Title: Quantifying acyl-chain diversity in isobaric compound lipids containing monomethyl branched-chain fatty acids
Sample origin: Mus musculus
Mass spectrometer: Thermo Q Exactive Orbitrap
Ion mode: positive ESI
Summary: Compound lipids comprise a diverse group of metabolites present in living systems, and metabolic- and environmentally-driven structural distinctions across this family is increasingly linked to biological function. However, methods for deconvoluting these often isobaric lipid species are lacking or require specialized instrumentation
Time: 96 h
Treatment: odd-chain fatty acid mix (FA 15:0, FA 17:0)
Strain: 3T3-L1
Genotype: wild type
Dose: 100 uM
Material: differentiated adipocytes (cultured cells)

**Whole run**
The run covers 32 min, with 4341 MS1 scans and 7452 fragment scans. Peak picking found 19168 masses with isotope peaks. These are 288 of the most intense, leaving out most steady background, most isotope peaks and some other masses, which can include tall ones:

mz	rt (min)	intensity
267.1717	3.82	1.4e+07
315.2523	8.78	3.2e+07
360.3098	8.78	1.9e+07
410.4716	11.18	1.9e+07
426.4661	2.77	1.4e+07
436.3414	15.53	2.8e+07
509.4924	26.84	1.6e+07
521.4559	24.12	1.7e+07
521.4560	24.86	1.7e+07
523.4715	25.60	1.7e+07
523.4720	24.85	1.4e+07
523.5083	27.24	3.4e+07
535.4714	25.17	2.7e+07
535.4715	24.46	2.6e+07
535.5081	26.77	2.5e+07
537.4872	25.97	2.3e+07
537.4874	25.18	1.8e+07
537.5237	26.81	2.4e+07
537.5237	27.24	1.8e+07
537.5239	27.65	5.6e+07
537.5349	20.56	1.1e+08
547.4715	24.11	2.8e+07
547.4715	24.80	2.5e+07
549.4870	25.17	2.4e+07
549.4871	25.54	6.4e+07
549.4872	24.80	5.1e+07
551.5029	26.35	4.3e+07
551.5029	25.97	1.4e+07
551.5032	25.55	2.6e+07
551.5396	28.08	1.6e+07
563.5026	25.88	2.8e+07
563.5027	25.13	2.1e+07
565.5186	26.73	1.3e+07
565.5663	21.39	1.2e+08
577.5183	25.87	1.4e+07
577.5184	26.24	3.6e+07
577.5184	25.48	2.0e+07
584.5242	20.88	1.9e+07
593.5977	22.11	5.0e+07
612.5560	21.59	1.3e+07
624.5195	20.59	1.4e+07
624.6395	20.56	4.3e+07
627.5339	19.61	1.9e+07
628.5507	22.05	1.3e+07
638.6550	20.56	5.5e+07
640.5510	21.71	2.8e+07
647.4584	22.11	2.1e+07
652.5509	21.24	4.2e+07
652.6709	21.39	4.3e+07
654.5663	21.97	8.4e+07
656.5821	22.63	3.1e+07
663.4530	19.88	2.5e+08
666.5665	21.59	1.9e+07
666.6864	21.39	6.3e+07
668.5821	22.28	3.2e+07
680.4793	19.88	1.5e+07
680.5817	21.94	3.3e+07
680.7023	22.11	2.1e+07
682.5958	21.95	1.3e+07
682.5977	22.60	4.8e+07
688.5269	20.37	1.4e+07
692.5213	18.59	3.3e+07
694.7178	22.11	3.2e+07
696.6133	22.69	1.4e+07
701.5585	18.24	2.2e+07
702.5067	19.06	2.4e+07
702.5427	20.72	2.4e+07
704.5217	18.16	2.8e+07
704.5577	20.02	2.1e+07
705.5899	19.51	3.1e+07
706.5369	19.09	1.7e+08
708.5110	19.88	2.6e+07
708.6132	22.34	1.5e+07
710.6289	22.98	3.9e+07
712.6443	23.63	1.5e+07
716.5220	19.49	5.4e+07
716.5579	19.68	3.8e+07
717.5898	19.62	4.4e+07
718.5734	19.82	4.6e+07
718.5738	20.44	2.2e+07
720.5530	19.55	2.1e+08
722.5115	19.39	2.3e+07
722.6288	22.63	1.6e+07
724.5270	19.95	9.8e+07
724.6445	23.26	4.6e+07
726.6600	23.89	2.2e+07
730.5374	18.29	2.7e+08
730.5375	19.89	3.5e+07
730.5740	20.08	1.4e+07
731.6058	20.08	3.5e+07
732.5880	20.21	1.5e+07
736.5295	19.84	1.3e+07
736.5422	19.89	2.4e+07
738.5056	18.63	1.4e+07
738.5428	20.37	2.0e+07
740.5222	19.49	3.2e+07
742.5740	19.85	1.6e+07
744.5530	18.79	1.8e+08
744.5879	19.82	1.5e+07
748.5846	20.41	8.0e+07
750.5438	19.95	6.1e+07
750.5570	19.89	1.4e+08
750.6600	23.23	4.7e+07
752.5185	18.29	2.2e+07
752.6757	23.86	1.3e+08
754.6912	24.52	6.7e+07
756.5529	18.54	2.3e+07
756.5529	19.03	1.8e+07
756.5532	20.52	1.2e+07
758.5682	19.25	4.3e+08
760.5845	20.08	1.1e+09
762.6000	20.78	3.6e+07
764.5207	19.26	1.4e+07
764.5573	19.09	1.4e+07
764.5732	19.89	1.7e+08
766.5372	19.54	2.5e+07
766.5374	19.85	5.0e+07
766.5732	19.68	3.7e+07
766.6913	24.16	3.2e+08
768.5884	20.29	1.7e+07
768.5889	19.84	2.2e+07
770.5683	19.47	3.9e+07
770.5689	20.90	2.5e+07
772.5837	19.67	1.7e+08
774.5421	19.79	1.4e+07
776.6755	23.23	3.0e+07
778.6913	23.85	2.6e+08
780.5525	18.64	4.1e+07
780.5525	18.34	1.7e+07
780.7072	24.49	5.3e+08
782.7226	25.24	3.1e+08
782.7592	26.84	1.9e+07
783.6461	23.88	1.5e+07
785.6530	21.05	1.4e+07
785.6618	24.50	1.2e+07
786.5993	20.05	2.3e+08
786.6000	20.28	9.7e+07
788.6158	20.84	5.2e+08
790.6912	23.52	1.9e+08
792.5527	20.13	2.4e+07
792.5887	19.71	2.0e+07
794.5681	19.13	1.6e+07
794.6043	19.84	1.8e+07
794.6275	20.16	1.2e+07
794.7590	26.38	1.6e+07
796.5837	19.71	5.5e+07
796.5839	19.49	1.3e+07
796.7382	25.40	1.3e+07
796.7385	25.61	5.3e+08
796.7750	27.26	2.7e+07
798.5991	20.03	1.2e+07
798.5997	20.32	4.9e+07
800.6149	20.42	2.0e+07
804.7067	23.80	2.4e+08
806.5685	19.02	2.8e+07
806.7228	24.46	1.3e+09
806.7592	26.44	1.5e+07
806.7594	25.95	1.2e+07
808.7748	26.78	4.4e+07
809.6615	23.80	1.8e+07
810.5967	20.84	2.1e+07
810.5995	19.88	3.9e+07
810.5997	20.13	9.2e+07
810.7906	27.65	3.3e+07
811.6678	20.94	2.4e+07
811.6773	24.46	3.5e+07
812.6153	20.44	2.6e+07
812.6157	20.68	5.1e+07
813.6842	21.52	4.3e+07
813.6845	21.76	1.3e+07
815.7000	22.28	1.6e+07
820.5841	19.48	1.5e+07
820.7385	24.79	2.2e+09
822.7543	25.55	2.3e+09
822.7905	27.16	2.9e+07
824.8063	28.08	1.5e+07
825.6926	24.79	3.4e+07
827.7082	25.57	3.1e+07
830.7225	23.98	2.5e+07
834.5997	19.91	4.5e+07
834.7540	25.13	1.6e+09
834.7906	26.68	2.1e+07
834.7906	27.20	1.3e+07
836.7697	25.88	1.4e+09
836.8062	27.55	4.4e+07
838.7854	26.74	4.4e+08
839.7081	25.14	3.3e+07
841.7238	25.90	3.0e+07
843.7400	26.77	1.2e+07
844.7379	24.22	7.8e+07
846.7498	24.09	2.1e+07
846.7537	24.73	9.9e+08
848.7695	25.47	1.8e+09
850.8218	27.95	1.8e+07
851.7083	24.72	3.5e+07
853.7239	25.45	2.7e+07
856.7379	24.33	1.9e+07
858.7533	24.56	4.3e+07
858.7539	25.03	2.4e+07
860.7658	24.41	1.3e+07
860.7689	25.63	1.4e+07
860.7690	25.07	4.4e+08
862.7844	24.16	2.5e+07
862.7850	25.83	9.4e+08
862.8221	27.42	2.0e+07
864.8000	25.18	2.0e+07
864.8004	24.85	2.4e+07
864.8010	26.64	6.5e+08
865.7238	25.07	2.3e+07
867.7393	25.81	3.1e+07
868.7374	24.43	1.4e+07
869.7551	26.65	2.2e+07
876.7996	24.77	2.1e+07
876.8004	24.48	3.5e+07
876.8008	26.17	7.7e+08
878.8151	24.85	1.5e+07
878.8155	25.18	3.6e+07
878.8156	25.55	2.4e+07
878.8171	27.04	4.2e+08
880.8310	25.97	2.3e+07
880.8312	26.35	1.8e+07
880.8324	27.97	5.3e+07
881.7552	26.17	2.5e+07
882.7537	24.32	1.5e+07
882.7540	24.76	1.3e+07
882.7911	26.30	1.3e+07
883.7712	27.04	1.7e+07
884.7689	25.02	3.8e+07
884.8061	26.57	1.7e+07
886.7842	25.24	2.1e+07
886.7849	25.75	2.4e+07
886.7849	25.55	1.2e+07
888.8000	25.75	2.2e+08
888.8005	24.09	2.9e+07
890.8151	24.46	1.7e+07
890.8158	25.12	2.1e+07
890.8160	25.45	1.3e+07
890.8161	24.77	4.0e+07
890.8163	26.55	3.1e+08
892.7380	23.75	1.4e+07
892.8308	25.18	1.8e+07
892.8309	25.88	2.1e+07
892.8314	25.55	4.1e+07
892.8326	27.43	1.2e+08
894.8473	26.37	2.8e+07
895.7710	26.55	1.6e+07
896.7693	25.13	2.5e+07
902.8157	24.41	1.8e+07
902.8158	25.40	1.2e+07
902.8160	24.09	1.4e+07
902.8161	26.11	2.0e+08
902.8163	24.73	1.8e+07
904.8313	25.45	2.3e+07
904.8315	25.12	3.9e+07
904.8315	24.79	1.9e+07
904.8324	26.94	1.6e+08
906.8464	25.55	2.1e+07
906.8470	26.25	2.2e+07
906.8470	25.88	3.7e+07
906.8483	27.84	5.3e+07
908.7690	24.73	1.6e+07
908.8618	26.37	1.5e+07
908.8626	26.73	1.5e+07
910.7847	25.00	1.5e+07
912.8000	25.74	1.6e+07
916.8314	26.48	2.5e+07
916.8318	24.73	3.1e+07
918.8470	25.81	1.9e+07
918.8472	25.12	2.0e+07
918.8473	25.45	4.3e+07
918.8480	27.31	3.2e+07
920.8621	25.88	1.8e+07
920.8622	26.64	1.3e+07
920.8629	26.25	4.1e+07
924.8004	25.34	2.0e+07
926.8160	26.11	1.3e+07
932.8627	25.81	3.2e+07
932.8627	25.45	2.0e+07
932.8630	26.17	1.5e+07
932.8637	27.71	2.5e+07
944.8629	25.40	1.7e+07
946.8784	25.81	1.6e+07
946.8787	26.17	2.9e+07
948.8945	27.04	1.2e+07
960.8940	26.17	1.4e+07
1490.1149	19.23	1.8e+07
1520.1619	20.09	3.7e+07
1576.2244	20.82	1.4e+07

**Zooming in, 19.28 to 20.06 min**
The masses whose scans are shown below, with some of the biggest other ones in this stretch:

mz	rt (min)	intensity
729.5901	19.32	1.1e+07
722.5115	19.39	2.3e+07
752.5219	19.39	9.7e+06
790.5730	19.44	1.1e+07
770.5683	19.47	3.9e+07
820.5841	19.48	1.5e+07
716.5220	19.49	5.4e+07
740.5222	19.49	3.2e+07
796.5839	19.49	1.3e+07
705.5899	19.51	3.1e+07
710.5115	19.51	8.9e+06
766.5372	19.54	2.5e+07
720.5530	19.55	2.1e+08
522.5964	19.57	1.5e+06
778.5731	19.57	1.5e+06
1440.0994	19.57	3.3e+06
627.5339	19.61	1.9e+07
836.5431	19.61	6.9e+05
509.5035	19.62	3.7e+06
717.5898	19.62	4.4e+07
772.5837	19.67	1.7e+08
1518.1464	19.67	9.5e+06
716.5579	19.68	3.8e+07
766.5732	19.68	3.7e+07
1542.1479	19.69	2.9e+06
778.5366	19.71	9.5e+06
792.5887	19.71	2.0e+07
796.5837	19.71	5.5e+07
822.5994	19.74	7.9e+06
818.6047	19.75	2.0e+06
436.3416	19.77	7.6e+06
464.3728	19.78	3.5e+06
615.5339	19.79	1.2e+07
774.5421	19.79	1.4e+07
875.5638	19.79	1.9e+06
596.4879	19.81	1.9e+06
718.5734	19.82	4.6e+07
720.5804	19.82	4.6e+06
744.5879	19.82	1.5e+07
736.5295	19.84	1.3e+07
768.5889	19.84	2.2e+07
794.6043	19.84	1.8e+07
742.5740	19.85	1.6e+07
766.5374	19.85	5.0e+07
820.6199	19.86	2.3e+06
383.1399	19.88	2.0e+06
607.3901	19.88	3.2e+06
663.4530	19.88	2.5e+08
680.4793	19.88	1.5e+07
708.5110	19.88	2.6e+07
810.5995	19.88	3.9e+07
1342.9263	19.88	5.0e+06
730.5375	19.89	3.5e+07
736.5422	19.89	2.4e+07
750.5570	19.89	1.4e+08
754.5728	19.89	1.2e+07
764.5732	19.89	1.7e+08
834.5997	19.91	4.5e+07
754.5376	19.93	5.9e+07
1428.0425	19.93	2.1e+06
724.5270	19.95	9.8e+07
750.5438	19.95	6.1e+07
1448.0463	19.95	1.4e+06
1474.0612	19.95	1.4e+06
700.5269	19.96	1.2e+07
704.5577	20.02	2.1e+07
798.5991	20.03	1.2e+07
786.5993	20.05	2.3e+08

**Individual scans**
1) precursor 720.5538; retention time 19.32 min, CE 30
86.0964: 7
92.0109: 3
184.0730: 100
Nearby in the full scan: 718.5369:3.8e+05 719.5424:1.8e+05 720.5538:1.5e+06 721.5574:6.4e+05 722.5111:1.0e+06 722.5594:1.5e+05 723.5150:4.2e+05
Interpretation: PC 31:0, C39H78NO8P, [M+H]+; phosphatidylcholine by its class-specific fragments.
Peak assignments:
184.0730 C5H15NO4P+
86.0964 C5H12N+

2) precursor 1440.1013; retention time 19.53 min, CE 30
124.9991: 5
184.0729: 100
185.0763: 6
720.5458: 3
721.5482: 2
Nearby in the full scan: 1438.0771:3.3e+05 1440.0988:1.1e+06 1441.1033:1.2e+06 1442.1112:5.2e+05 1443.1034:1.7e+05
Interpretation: This mass peaks at the same time as that of scan 1, and together they fit one molecule, C39H78NO8P, as [M+H]+ there and [2M+H]+ here. Probably PC 31:0, C39H78NO8P, as [2M+H]+. This ion alone may not settle the call. (p = 0.75).
Peak assignments:
184.0729 C5H15NO4P+
124.9991 C2H6O4P+

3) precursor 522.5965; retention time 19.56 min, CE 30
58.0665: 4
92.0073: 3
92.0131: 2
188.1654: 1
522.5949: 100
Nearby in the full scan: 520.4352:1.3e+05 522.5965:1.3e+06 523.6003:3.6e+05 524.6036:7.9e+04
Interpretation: Best ion formula, uncertain: C36H76N+.

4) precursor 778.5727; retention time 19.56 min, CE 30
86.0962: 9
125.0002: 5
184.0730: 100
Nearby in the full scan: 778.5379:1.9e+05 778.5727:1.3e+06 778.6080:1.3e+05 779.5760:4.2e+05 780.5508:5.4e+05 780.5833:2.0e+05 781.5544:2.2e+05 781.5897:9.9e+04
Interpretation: Best ion formula, uncertain: C45H81NO7P+. (p = 0.81).
Peak assignments:
184.0730 C5H15NO4P+
125.0002 C2H6O4P+
86.0962 C5H12N+

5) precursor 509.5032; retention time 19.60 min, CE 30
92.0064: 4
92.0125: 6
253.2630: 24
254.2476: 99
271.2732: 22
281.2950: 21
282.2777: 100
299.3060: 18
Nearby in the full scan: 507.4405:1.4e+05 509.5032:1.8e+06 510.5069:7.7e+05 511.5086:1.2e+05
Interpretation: Likely formula C32H64N2O2 ([M+H]+, ion C32H65N2O2+). (p = 0.91). Likely class: Fatty Acyls.
Peak assignments:
299.3060 C18H39N2O+
282.2777 C18H36NO+
281.2950 C18H37N2+
271.2732 C16H35N2O+
254.2476 C16H32NO+
253.2630 C16H33N2+
Structure candidates for C32H64N2O2 [M+H]+, most likely first:
0.50 N-[2-(tetradecanoylamino)ethyl]hexadecanamide, CCCCCCCCCCCCCCCC(=O)NCCNC(=O)CCCCCCCCCCCCC
0.50 other

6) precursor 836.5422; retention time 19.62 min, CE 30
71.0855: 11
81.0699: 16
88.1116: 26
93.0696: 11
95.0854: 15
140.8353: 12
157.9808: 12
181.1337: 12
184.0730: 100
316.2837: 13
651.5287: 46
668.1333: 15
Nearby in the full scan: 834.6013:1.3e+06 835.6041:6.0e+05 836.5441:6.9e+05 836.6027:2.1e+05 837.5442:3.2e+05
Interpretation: Likely formula C46H78NO10P ([M+H]+, ion C46H79NO10P+). (p = 1.00). Likely class: Glycerophospholipids.
Peak assignments:
316.2837 C18H38NO3+
184.0730 C5H15NO4P+
95.0854 C7H11+
93.0696 C7H9+
88.1116 C5H14N+
81.0699 C6H9+
71.0855 C5H11+

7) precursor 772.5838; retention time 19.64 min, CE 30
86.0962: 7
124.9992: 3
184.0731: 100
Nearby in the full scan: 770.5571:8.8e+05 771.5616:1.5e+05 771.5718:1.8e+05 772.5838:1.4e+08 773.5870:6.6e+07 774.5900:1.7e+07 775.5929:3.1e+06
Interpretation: Likely formula C43H82NO8P ([M+H]+, ion C43H83NO8P+). (p = 0.99). Likely class: Glycerophospholipids.
Peak assignments:
184.0731 C5H15NO4P+
86.0962 C5H12N+

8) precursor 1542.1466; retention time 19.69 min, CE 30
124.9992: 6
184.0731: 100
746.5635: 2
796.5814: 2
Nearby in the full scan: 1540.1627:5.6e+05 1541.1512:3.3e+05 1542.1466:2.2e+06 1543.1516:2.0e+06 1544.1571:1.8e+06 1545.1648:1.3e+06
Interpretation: A weak lead: PC 34:1, C42H82NO8P, [2M+Na]+. This ion alone may not settle the call. (p = 0.57)

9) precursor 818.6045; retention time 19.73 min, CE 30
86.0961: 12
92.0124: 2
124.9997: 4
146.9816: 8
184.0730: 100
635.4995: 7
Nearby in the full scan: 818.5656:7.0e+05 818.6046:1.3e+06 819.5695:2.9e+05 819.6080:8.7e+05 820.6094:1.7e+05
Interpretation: Likely formula C48H84NO7P ([M+H]+, ion C48H85NO7P+). (p = 0.88). Likely class: Glycerophospholipids.
Peak assignments:
635.4995 C35H72O7P+
184.0730 C5H15NO4P+
86.0961 C5H12N+

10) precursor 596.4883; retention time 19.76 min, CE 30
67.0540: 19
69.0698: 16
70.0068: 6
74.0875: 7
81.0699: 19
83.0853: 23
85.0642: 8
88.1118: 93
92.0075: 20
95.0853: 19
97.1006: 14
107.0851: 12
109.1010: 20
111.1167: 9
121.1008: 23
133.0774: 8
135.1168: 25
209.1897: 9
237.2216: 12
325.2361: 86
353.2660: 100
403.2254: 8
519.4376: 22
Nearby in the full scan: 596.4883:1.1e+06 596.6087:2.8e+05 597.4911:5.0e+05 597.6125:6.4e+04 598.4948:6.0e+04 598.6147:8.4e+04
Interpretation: Ion formula C35H66NO6+; adduct and structure open. (p = 0.99). Likely class: Glycerolipids.
Peak assignments:
325.2361 C19H33O4+
237.2216 C16H29O+
209.1897 C14H25O+
135.1168 C10H15+
121.1008 C9H13+
111.1167 C8H15+
109.1010 C8H13+
107.0851 C8H11+
97.1006 C7H13+
95.0853 C7H11+
85.0642 C5H9O+
83.0853 C6H11+
81.0699 C6H9+
69.0698 C5H9+
67.0540 C5H7+

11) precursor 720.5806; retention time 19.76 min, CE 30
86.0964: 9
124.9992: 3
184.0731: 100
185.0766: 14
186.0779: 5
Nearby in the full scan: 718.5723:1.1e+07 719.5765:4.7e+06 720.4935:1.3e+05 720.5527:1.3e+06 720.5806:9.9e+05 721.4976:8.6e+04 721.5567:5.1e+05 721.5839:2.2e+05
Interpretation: Probably PC O-32:1, C40H80NO7P, as [M+H]+. The selected precursor is its M+2 isotope peak. (p = 0.83) The spectrum may be mixed.

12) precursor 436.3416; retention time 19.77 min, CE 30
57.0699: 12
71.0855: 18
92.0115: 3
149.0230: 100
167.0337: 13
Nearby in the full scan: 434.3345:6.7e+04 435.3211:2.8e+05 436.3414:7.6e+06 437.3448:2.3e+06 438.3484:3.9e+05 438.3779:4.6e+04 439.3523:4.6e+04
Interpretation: Likely formula C26H42O4 ([M+NH4]+, ion C26H46NO4+). (p = 0.93). Likely class: Benzene and substituted derivatives.
Peak assignments:
167.0337 C8H7O4+
149.0230 C8H5O3+
71.0855 C5H11+
57.0699 C4H9+
Structure candidates for C26H42O4 [M+NH4]+, most likely first:
0.11 Dinonyl phthalate, CCCCCCCCCOC(=O)c1ccccc1C(=O)OCCCCCCCCC
0.05 Octyl decyl phthalate, CCCCCCCCCCOC(=O)c1ccccc1C(=O)OCCCCCCCC
0.04 1-O-heptyl 2-O-undecyl benzene-1,2-dicarboxylate, CCCCCCCCCCCOC(=O)c1ccccc1C(=O)OCCCCCCC
0.03 bis(2-ethylheptyl) benzene-1,2-dicarboxylate, CCCCCC(CC)COC(=O)c1ccccc1C(=O)OCC(CC)CCCCC
0.77 other

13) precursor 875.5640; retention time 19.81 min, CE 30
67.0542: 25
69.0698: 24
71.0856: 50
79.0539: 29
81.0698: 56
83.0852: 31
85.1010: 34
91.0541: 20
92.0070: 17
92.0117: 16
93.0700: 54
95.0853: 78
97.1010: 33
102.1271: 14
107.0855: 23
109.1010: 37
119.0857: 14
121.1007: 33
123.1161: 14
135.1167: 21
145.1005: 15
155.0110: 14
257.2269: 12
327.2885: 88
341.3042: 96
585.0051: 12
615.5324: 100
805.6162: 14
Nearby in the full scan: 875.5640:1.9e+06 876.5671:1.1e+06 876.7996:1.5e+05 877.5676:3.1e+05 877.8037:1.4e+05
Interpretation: Probably PI 37:3, C46H83O13P, as [M+H]+. (p = 0.86).
Peak assignments:
615.5324 C40H71O4+
341.3042 C21H41O3+
327.2885 C20H39O3+
155.0110 C3H8O5P+
145.1005 C11H13+
135.1167 C10H15+
123.1161 C9H15+
121.1007 C9H13+
119.0857 C9H11+
109.1010 C8H13+
107.0855 C8H11+
97.1010 C7H13+
95.0853 C7H11+
93.0700 C7H9+
91.0541 C7H7+
85.1010 C6H13+
83.0852 C6H11+
81.0698 C6H9+
79.0539 C6H7+
71.0856 C5H11+
69.0698 C5H9+
67.0542 C5H7+

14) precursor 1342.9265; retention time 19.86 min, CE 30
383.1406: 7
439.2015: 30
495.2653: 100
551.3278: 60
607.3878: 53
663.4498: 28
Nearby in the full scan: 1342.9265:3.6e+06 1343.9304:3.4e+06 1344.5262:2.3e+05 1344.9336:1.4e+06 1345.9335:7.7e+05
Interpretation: Ion formula C84H130NO8P2+; adduct and structure open. This ion alone may not settle the call. Much of the strong signal is not assigned to this ion.

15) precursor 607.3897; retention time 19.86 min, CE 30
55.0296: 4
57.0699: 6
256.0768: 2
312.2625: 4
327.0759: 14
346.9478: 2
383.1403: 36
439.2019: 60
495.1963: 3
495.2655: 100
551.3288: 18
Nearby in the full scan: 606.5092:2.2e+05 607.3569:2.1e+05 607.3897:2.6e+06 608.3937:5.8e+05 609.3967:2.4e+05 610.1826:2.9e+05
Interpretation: Likely formula C38H55O4P ([M+H]+, ion C38H56O4P+). (p = 0.87).
Peak assignments:
551.3288 C34H48O4P+ loss of C4H8
495.2655 C30H40O4P+
439.2019 C26H32O4P+
383.1403 C22H24O4P+
57.0699 C4H9+
Structure candidates for C38H55O4P [M+H]+, most likely first:
0.16 CC(C)(C)c1ccc(OP(=O)(Oc2ccc(C(C)(C)C)cc2C(C)(C)C)Oc2ccc(C(C)(C)C)cc2C(C)(C)C)cc1 (in silico)
0.04 (2-tert-butylphenyl) bis(2,4-ditert-butylphenyl) phosphate, CC(C)(C)c1ccc(OP(=O)(Oc2ccccc2C(C)(C)C)Oc2ccc(C(C)(C)C)cc2C(C)(C)C)c(C(C)(C)C)c1
0.80 other

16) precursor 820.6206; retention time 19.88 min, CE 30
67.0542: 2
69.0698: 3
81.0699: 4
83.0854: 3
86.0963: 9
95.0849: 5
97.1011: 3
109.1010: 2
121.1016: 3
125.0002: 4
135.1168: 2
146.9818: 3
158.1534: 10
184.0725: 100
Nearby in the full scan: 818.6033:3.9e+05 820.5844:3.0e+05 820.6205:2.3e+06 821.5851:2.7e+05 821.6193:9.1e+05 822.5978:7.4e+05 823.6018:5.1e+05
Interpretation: Likely formula C48H86NO7P ([M+H]+, ion C48H87NO7P+). (p = 0.88). Likely class: Glycerophospholipids.
Peak assignments:
184.0725 C5H15NO4P+
158.1534 C9H20NO+
95.0849 C7H11+
86.0963 C5H12N+

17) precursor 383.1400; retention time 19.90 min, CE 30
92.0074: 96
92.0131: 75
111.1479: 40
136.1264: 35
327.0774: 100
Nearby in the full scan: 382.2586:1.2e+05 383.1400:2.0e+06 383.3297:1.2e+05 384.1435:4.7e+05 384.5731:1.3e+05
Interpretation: Comes out with scan 15, whose fragments include this mass, so it may be a piece formed before the scan. From this scan alone: Tentatively (4-tert-butylphenyl) diphenyl phosphate, CC(C)(C)c1ccc(OP(=O)(Oc2ccccc2)Oc2ccccc2)cc1 (C22H23O4P, [M+H]+). Much of the strong signal is not assigned to this ion.

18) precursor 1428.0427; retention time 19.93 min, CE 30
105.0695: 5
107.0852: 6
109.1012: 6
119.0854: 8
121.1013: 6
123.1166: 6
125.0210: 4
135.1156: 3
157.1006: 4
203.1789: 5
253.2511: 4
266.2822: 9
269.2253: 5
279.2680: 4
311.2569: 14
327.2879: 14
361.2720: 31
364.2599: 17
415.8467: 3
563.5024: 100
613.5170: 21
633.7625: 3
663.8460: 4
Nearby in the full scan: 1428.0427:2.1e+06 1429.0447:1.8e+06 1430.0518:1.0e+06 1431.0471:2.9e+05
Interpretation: Small ions: 123.1166 C9H15+, 121.1013 C9H13+, 119.0854 C9H11+, 109.1012 C8H13+, 107.0852 C8H11+, 105.0695 C8H9+.

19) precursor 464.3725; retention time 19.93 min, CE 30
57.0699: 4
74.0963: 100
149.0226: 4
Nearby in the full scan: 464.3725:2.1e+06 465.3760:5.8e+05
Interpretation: Best ion formula, uncertain: C28H50NO4+. (p = 0.78).
Peak assignments:
74.0963 C4H12N+

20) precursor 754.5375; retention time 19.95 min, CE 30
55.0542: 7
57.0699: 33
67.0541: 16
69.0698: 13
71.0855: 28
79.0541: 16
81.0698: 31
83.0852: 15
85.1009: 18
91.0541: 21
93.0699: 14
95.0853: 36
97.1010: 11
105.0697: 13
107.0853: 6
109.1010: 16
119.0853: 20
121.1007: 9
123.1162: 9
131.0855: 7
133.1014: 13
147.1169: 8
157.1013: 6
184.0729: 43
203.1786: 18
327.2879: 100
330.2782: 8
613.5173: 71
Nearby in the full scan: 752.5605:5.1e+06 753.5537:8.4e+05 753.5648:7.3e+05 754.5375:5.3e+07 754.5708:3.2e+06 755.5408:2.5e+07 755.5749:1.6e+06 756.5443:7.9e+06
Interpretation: Ion formula C42H77NO8P+; adduct and structure open. (p = 1.00). Likely class: Glycerophospholipids.
Peak assignments:
613.5173 C40H69O4+
330.2782 C22H36NO+
327.2879 C20H39O3+
203.1786 C15H23+
184.0729 C5H15NO4P+
157.1013 C12H13+
147.1169 C11H15+
133.1014 C10H13+
131.0855 C10H11+
123.1162 C9H15+
121.1007 C9H13+
119.0853 C9H11+
109.1010 C8H13+
107.0853 C8H11+
105.0697 C8H9+
97.1010 C7H13+
95.0853 C7H11+
93.0699 C7H9+
91.0541 C7H7+
85.1009 C6H13+
83.0852 C6H11+
81.0698 C6H9+
79.0541 C6H7+
71.0855 C5H11+
69.0698 C5H9+
67.0541 C5H7+
57.0699 C4H9+
55.0542 C4H7+

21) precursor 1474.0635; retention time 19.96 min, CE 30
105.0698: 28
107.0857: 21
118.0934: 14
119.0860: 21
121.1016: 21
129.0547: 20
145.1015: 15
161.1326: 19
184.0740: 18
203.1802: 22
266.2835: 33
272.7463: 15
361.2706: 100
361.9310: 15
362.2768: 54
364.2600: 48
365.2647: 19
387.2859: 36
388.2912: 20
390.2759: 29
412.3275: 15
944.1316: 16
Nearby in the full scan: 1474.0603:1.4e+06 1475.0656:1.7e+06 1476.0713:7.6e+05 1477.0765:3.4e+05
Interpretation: Small ions: 161.1326 C12H17+, 129.0547 C6H9O3+, 107.0857 C8H11+, 105.0698 C8H9+.

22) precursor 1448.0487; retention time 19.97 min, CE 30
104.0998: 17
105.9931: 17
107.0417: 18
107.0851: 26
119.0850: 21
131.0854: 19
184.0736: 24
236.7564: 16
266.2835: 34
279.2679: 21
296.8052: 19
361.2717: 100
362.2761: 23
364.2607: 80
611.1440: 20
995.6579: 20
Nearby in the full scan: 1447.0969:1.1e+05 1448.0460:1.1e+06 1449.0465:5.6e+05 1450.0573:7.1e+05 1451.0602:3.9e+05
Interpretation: Probably PE O-36:5, C41H74NO7P, as [2M+H]+. This ion alone may not settle the call. (p = 0.90).
Peak assignments:
364.2607 C18H39NO4P+
361.2717 C23H37O3+
279.2679 C19H35O+
266.2835 C18H36N+
184.0736 C5H15NO4P+
131.0854 C10H11+
119.0850 C9H11+
107.0851 C8H11+

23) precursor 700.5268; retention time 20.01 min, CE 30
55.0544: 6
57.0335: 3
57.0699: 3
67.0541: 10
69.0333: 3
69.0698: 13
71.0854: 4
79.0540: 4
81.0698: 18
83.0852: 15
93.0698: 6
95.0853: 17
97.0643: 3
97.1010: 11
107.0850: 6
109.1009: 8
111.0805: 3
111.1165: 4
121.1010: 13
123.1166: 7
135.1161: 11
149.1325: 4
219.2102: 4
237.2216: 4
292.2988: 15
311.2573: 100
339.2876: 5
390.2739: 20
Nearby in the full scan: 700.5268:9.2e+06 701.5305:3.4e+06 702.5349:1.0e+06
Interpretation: [M+H]+ of PE O-34:3, C39H74NO7P. (p = 0.94).
Peak assignments:
339.2876 C21H39O3+
311.2573 C19H35O3+
292.2988 C20H38N+
149.1325 C11H17+
135.1161 C10H15+
123.1166 C9H15+
121.1010 C9H13+
111.1165 C8H15+
109.1009 C8H13+
107.0850 C8H11+
97.1010 C7H13+
95.0853 C7H11+
93.0698 C7H9+
83.0852 C6H11+
81.0698 C6H9+
79.0540 C6H7+
71.0854 C5H11+
69.0698 C5H9+
67.0541 C5H7+
55.0544 C4H7+

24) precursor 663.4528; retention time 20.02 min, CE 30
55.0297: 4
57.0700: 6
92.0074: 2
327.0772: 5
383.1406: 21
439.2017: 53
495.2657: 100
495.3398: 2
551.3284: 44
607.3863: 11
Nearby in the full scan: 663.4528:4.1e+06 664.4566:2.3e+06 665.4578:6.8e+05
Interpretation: Level 2: Tris(2,4-di-tert-butylphenyl)phosphate | C42H63O4P | [M+H]+ | CC(C)(C)c1ccc(OP(=O)(Oc2ccc(C(C)(C)C)cc2C(C)(C)C)Oc2ccc(C(C)(C)C)cc2C(C)(C)C)c(C(C)(C)C)c1. Compound class: Organic acids and derivatives > Organic phosphoric acids and derivatives.
Peak assignments:
551.3284 C34H48O4P+
495.2657 C30H40O4P+
439.2017 C26H32O4P+
383.1406 C22H24O4P+

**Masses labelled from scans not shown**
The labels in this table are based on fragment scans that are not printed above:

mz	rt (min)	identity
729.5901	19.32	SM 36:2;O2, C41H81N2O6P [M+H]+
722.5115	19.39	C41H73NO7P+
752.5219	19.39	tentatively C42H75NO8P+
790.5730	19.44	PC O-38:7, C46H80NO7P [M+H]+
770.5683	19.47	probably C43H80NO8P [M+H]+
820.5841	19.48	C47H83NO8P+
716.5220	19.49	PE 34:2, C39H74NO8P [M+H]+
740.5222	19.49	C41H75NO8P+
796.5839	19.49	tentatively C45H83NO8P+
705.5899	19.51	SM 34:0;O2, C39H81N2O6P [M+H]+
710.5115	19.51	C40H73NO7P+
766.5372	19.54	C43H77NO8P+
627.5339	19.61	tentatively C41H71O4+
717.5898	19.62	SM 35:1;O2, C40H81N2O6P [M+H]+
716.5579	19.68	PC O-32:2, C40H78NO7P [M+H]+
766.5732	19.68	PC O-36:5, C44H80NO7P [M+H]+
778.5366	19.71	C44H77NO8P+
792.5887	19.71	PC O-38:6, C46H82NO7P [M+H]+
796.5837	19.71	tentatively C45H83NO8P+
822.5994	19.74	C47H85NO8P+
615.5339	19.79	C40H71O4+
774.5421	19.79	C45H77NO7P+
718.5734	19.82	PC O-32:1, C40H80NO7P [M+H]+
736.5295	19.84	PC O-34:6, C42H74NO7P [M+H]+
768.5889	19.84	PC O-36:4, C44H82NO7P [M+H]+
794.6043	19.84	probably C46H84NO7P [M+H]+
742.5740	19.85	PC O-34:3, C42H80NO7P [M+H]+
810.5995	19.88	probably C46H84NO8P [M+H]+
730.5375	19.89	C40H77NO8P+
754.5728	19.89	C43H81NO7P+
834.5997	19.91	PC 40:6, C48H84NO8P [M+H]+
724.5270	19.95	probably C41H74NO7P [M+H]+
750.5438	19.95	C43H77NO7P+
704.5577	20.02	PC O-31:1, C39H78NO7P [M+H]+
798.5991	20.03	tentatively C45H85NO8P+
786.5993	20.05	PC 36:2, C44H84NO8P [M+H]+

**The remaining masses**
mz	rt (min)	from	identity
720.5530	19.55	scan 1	PC 31:0, C39H78NO8P [M+H]+
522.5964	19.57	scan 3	tentatively C36H76N+
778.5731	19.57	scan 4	tentatively C45H81NO7P+
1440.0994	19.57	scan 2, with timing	probably [2M+H]+ of the molecule that gives 720.5530 (PC 31:0)
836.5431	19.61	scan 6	probably C46H78NO10P [M+H]+
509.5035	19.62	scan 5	probably C32H64N2O2 [M+H]+
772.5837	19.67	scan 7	probably C43H82NO8P [M+H]+
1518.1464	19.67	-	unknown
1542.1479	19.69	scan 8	tentatively PC 34:1, C42H82NO8P [2M+Na]+
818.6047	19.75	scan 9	probably C48H84NO7P [M+H]+
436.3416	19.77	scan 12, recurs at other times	probably C26H42O4 [M+NH4]+ (perhaps background, or a peak's tail)
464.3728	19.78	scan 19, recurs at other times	tentatively C28H50NO4+ (perhaps background, or a peak's tail)
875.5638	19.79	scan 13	likely PI 37:3, C46H83O13P [M+H]+
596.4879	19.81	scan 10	C35H66NO6+
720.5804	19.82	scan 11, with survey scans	probably an isotope peak of 718.5734
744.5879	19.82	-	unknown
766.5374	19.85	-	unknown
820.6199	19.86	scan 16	probably C48H86NO7P [M+H]+
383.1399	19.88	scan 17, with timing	tentatively (4-tert-butylphenyl) diphenyl phosphate, C22H23O4P [M+H]+ (the spectrum may be mixed), usually a lab contaminant, though it may just be an in-source fragment of the molecule that gives 663.4530 (putatively Tris(2,4-di-tert-butylphenyl)phosphate), usually a lab contaminant
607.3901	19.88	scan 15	probably C38H55O4P [M+H]+
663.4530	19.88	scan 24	putatively Tris(2,4-di-tert-butylphenyl)phosphate, C42H63O4P [M+H]+, usually a lab contaminant
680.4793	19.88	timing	probably [M+NH4]+ of the molecule that gives 663.4530 (putatively Tris(2,4-di-tert-butylphenyl)phosphate), usually a lab contaminant
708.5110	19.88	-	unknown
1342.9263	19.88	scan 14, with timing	probably [2M+NH4]+ of the molecule that gives 663.4530 (putatively Tris(2,4-di-tert-butylphenyl)phosphate), usually a lab contaminant
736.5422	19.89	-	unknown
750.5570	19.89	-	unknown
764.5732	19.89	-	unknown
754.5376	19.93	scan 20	C42H77NO8P+
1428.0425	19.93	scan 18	unknown
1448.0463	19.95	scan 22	likely PE O-36:5, C41H74NO7P [2M+H]+
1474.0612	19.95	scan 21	unknown
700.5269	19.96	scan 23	PE O-34:3, C39H74NO7P [M+H]+

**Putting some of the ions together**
- At 19.55 min, 2 masses probably come from one molecule, PC 31:0 (C39H78NO8P): 720.5530 [M+H]+ and 1440.0994 [2M+H]+.
- At 19.88 min, 3 masses probably come from one molecule, putatively Tris(2,4-di-tert-butylphenyl)phosphate (C42H63O4P), usually a lab contaminant: 663.4530 [M+H]+, 680.4793 [M+NH4]+ and 1342.9263 [2M+NH4]+.